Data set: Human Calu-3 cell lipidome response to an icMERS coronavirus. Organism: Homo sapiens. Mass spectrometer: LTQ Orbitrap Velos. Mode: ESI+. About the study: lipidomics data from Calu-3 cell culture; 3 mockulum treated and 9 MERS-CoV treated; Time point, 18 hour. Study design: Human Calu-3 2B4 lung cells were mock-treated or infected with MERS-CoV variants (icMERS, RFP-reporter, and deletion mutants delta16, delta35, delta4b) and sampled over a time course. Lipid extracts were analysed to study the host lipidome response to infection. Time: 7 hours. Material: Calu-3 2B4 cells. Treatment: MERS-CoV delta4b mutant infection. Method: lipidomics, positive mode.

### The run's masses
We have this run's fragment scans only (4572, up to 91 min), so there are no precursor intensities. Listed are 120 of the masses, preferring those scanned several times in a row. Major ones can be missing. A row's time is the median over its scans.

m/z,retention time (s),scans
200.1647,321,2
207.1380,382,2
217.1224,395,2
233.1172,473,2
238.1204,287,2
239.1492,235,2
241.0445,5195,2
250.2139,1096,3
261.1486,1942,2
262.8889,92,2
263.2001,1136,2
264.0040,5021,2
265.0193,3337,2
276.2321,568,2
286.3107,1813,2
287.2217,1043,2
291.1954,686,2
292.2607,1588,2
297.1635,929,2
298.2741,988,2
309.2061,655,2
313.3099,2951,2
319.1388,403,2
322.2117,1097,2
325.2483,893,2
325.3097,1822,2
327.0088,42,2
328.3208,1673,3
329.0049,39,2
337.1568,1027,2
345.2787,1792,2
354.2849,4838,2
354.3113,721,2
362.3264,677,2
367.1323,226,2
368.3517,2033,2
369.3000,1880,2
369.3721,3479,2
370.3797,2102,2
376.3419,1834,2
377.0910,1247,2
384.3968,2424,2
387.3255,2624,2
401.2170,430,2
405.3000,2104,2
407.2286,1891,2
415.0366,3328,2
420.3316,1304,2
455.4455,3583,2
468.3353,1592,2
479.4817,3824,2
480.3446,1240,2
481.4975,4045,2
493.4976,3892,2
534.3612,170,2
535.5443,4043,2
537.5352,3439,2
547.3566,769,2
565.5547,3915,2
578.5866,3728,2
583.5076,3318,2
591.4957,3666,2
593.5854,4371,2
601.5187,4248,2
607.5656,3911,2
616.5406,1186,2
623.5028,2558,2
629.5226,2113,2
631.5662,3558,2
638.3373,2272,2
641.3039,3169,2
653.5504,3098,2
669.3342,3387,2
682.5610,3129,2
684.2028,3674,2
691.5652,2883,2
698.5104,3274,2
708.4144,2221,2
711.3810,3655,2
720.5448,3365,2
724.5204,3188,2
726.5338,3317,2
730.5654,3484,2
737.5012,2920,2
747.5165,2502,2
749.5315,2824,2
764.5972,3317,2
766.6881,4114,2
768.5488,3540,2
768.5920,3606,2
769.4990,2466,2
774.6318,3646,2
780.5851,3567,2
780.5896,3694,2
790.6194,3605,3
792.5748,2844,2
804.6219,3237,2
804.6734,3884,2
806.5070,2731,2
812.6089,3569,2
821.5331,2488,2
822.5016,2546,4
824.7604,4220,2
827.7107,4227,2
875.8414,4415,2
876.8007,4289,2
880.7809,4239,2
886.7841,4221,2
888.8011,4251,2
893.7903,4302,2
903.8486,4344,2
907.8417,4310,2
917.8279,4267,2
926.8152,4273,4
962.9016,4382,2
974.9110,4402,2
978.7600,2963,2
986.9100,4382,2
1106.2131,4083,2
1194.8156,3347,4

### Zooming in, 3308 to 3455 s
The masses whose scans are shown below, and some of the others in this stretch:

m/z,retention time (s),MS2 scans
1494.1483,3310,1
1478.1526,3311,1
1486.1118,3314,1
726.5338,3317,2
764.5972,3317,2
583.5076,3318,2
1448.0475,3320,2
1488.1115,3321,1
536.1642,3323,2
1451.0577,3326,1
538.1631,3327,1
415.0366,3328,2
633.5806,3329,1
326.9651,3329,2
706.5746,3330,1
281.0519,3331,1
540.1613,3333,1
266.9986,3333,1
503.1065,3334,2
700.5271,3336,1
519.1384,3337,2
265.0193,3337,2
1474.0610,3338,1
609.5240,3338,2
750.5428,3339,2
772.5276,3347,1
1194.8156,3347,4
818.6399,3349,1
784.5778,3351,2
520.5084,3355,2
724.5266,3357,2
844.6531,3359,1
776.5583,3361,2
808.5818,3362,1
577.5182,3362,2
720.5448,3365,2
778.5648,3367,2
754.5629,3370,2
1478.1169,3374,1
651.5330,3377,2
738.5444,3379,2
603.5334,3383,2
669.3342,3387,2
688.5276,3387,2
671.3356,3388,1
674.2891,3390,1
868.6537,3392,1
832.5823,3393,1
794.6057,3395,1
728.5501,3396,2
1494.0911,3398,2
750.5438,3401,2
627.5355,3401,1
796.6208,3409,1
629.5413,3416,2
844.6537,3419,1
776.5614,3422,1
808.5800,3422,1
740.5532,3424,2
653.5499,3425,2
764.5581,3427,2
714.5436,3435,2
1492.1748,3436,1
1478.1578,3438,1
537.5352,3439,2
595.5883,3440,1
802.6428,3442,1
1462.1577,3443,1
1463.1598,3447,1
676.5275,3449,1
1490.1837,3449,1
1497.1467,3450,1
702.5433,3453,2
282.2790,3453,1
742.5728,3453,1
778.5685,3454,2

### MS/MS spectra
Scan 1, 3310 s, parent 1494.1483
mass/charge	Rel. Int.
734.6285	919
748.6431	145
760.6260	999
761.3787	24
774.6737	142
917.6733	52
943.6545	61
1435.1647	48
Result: Tentative composition C80H164N2NaO16P2+. Another ion of the same compound would help confirm this. Much of the strong signal is not assigned to this ion.

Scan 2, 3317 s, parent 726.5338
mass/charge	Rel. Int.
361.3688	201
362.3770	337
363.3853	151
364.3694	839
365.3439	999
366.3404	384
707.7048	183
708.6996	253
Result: Tentative composition C41H75NO7P+. The selected precursor is its M+2 isotope peak.

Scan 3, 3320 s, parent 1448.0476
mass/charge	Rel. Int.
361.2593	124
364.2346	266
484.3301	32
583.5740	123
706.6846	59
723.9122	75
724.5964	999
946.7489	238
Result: Tentative composition C82H149N2O14P2+. Another ion of the same compound would help confirm this. Much of the strong signal is not assigned to this ion.

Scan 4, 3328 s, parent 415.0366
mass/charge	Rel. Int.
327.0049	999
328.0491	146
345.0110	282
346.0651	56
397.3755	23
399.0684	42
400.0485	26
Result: Likely inorganic or metal-containing ion. A better scan would help confirm this.

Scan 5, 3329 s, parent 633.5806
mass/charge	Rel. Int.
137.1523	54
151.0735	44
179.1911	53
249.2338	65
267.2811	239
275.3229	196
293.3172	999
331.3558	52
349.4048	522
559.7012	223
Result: Tentative composition C41H77O4+. A better scan would help confirm this.

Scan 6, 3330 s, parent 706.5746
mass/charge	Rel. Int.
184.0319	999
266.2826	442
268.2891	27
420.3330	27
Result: Tentative composition C39H81NO7P+. A better scan would help confirm this.

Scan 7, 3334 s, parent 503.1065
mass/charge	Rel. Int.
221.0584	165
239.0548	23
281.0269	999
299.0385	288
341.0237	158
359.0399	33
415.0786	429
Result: Likely siloxane background ion. A better scan would help confirm this.

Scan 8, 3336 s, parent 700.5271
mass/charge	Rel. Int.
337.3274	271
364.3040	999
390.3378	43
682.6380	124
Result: Tentative composition C39H75NO7P+. A better scan would help confirm this.

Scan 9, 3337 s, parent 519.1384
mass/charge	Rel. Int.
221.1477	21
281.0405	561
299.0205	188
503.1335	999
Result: Likely siloxane background ion. A better scan would help confirm this.

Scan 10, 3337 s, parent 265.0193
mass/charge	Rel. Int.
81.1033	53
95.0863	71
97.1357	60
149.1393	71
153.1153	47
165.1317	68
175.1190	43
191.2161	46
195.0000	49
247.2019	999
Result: Likely inorganic or metal-containing ion. A better scan would help confirm this.

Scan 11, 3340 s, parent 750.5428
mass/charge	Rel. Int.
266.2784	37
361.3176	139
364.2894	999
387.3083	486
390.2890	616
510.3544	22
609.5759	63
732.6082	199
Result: Tentatively the lipid PE 38:4 (C43H78NO8P, [M+H-H2O]+). A better scan would help confirm this.

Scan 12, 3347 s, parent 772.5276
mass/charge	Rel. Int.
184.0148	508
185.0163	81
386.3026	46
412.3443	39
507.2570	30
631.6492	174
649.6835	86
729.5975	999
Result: Tentative composition C43H76NNaO7P+. A better scan would help confirm this. Much of the strong signal is not assigned to this ion.

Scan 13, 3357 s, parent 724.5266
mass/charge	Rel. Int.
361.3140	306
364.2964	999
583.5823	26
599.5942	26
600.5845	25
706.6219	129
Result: Tentative composition C41H75NO7P+. A better scan would help confirm this.
Peak assignments:
- 364.2964 C19H43NO3P+

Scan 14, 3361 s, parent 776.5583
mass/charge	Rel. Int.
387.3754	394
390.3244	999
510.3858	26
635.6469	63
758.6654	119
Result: Tentative composition C45H79NO7P+. A better scan would help confirm this.

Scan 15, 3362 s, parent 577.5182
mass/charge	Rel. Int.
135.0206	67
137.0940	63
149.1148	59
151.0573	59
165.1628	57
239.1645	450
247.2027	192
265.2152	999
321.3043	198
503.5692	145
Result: Tentative composition C37H69O4+.
Peak assignments:
- 239.1645 C14H23O3+
- 265.2152 C17H29O2+

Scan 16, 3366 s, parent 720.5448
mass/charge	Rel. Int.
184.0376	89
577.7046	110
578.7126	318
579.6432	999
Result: Tentative composition C39H77NO8P+. The selected precursor is its M+2 isotope peak.

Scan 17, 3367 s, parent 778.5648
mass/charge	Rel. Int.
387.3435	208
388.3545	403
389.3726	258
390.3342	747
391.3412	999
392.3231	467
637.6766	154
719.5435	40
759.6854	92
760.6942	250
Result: Tentative composition C45H79NO7P+. The selected precursor is its M+2 isotope peak.

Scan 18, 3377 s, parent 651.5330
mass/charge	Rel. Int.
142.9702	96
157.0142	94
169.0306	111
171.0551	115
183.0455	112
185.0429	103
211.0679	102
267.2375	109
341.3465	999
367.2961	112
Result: The ion is C43H71O4+. A better scan would help confirm this. Much of the strong signal is not assigned to this ion.

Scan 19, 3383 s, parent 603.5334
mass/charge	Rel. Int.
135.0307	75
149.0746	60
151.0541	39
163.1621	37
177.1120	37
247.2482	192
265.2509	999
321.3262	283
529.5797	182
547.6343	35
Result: The ion is C39H71O4+. A better scan would help confirm this.

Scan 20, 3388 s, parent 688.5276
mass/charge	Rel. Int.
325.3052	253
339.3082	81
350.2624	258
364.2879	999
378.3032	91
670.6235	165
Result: C38H75NO7P+; most likely C38H74NO7P as [M+H]+. No structure assigned. Likely class: Glycerophospholipids. A better scan would help confirm this.

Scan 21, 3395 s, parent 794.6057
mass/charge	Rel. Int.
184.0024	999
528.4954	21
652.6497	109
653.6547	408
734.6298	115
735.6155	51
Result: Tentatively the lipid PC 38:3 (C46H86NO8P, [M+H-H2O]+). A better scan would help confirm this.

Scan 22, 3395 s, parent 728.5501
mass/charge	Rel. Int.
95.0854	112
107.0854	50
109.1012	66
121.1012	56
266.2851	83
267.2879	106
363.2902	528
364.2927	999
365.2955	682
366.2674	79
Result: Fragments with one fitting formula: 121.1012 C9H13+, 109.1012 C8H13+, 107.0854 C8H11+, 95.0854 C7H11+. No formula scored well. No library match.

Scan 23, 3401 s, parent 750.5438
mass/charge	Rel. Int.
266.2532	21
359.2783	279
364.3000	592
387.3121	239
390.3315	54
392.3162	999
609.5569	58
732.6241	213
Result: Tentative composition C43H77NO7P+. A better scan would help confirm this.
Peak assignments:
- 364.3000 C26H38N+
- 392.3162 C24H42NO3+

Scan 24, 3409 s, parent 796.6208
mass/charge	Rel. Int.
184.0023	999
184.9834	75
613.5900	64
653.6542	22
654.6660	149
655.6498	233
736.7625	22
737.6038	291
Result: Tentative composition C46H87NO7P+. A better scan would help confirm this.
Peak assignments:
- 613.5900 C42H77O2+

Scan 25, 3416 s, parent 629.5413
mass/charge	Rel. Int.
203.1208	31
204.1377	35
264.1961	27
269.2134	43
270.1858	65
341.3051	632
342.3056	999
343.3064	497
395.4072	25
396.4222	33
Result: Tentative composition C41H71O4+. The selected precursor is its M+2 isotope peak.

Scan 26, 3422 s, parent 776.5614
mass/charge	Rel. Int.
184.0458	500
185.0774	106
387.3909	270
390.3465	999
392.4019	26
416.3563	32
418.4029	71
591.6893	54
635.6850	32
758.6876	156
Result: Tentative composition C45H79NO7P+. A better scan would help confirm this.

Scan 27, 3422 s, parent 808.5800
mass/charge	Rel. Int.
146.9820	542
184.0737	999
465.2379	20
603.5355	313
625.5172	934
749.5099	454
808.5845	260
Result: Tentative composition C44H84NNaO8P+. A better scan would help confirm this.
Peak assignments:
- 146.9820 C2H5NaO4P+
- 603.5355 C39H71O4+
- 749.5099 C41H75NaO8P+ (C3H9N lost)
- 808.5845 C44H84NNaO8P+ (precursor)

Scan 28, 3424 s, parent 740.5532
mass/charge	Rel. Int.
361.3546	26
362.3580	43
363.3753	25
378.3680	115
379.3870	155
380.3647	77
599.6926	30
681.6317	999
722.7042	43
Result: The ion is C40H80NNaO7P+. A better scan would help confirm this. Much of the strong signal is not assigned to this ion.

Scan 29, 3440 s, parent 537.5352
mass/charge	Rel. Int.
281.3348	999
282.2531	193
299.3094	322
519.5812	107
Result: The ion is C34H69N2O2+. A better scan would help confirm this. Much of the strong signal is not assigned to this ion.

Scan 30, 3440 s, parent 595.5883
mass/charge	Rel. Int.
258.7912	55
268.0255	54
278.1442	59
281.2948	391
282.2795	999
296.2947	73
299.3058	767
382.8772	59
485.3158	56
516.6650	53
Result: Formula candidates: C36H75N4O2+ 0.13. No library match.

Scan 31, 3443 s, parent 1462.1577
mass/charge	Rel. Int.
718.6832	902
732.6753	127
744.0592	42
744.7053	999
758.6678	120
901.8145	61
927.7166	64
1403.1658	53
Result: Tentative composition C80H164N2NaO14P2+. Another ion of the same compound would help confirm this. Much of the strong signal is not assigned to this ion.

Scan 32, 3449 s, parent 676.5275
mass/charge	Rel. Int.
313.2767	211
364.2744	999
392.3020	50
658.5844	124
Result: [M+H]+ of PE O-32:1, C37H74NO7P. A better scan would help confirm this.
Peak assignments:
- 313.2767 C22H35N+•

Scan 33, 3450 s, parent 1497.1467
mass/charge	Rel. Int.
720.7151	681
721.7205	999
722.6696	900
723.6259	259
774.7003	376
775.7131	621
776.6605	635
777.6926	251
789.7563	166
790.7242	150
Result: Tentative composition C82H164NO17P2+. Much of the strong signal is not assigned to this ion.

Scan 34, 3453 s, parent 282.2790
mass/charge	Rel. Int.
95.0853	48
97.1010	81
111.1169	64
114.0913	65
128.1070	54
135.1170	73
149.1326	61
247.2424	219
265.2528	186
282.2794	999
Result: Tentatively the lipid FA 18:1 amide (C18H35NO, [M+H]+).
Peak assignments:
- 95.0853 C7H11+
- 97.1010 C7H13+
- 111.1169 C8H15+
- 114.0913 C6H12NO+
- 128.1070 C7H14NO+
- 135.1170 C10H15+
- 149.1326 C11H17+
- 247.2424 C18H31+ (H2O + NH3 lost)
- 265.2528 C18H33O+ (NH3 lost)
- 282.2794 C18H36NO+ (precursor)

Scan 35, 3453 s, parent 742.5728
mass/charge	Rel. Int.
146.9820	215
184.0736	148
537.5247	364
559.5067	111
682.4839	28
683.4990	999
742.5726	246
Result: Tentative composition C40H82NNaO7P+.
Peak assignments:
- 146.9820 C2H5NaO4P+
- 537.5247 C35H69O3+
- 683.4990 C37H73NaO7P+ (C3H9N lost)
- 742.5726 C40H82NNaO7P+ (precursor)

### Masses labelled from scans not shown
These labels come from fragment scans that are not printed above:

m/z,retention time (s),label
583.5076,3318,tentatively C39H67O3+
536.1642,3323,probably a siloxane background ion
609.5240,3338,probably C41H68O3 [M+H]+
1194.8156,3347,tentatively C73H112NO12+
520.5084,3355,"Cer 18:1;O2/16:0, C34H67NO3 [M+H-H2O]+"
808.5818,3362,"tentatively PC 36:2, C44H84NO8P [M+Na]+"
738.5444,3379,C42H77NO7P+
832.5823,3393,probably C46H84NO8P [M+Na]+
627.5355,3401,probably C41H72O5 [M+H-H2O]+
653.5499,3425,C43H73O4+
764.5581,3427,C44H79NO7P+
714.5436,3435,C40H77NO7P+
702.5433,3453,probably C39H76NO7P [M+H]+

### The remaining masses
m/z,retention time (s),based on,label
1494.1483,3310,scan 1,tentatively C80H164N2NaO16P2+ (the spectrum may be mixed)
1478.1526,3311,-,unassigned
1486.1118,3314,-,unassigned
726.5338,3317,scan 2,perhaps an isotope peak of C41H75NO7P+
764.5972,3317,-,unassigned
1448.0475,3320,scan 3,tentatively C82H149N2O14P2+ (the spectrum may be mixed)
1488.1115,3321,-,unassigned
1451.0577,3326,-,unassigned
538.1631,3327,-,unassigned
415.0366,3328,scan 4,probably an inorganic or metal-containing ion
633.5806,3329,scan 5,tentatively C41H77O4+
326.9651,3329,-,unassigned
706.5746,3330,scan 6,tentatively C39H81NO7P+
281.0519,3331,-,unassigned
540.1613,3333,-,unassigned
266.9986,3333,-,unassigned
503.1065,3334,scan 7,probably a siloxane background ion
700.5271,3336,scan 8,tentatively C39H75NO7P+
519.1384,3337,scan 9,probably a siloxane background ion
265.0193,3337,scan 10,probably an inorganic or metal-containing ion
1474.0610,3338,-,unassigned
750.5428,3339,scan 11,"tentatively PE 38:4, C43H78NO8P [M+H-H2O]+"
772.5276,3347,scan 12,tentatively C43H76NNaO7P+ (the spectrum may be mixed)
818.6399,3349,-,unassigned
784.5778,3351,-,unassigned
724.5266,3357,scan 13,tentatively C41H75NO7P+
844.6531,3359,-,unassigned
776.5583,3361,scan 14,tentatively C45H79NO7P+
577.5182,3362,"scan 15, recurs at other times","tentatively C37H69O4+ (perhaps background, or a peak's tail)"
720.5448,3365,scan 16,perhaps an isotope peak of C39H77NO8P+
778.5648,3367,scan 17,perhaps an isotope peak of C45H79NO7P+
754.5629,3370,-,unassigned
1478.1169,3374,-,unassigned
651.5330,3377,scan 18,probably C43H71O4+ (the spectrum may be mixed)
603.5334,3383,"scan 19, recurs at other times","probably C39H71O4+ (perhaps background, or a peak's tail)"
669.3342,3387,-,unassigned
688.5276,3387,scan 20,probably C38H74NO7P [M+H]+
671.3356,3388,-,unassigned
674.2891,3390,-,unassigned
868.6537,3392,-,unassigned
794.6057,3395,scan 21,"tentatively PC 38:3, C46H86NO8P [M+H-H2O]+"
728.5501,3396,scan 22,unassigned
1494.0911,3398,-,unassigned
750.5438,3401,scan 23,tentatively C43H77NO7P+
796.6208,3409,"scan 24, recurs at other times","tentatively C46H87NO7P+ (perhaps background, or a peak's tail)"
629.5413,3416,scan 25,perhaps an isotope peak of C41H71O4+
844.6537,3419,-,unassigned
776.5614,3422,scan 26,tentatively C45H79NO7P+
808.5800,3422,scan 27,tentatively C44H84NNaO8P+
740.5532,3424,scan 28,probably C40H80NNaO7P+ (the spectrum may be mixed)
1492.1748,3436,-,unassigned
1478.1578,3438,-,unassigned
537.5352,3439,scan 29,probably C34H69N2O2+ (the spectrum may be mixed)
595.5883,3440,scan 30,unassigned
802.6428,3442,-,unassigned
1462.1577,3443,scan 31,tentatively C80H164N2NaO14P2+ (the spectrum may be mixed)
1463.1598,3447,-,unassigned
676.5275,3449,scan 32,"likely PE O-32:1, C37H74NO7P [M+H]+"
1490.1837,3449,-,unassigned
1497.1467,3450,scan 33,tentatively C82H164NO17P2+ (the spectrum may be mixed)
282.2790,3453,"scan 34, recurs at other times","tentatively FA 18:1 amide, C18H35NO [M+H]+, usually a lab contaminant (perhaps background, or a peak's tail)"
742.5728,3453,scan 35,tentatively C40H82NNaO7P+
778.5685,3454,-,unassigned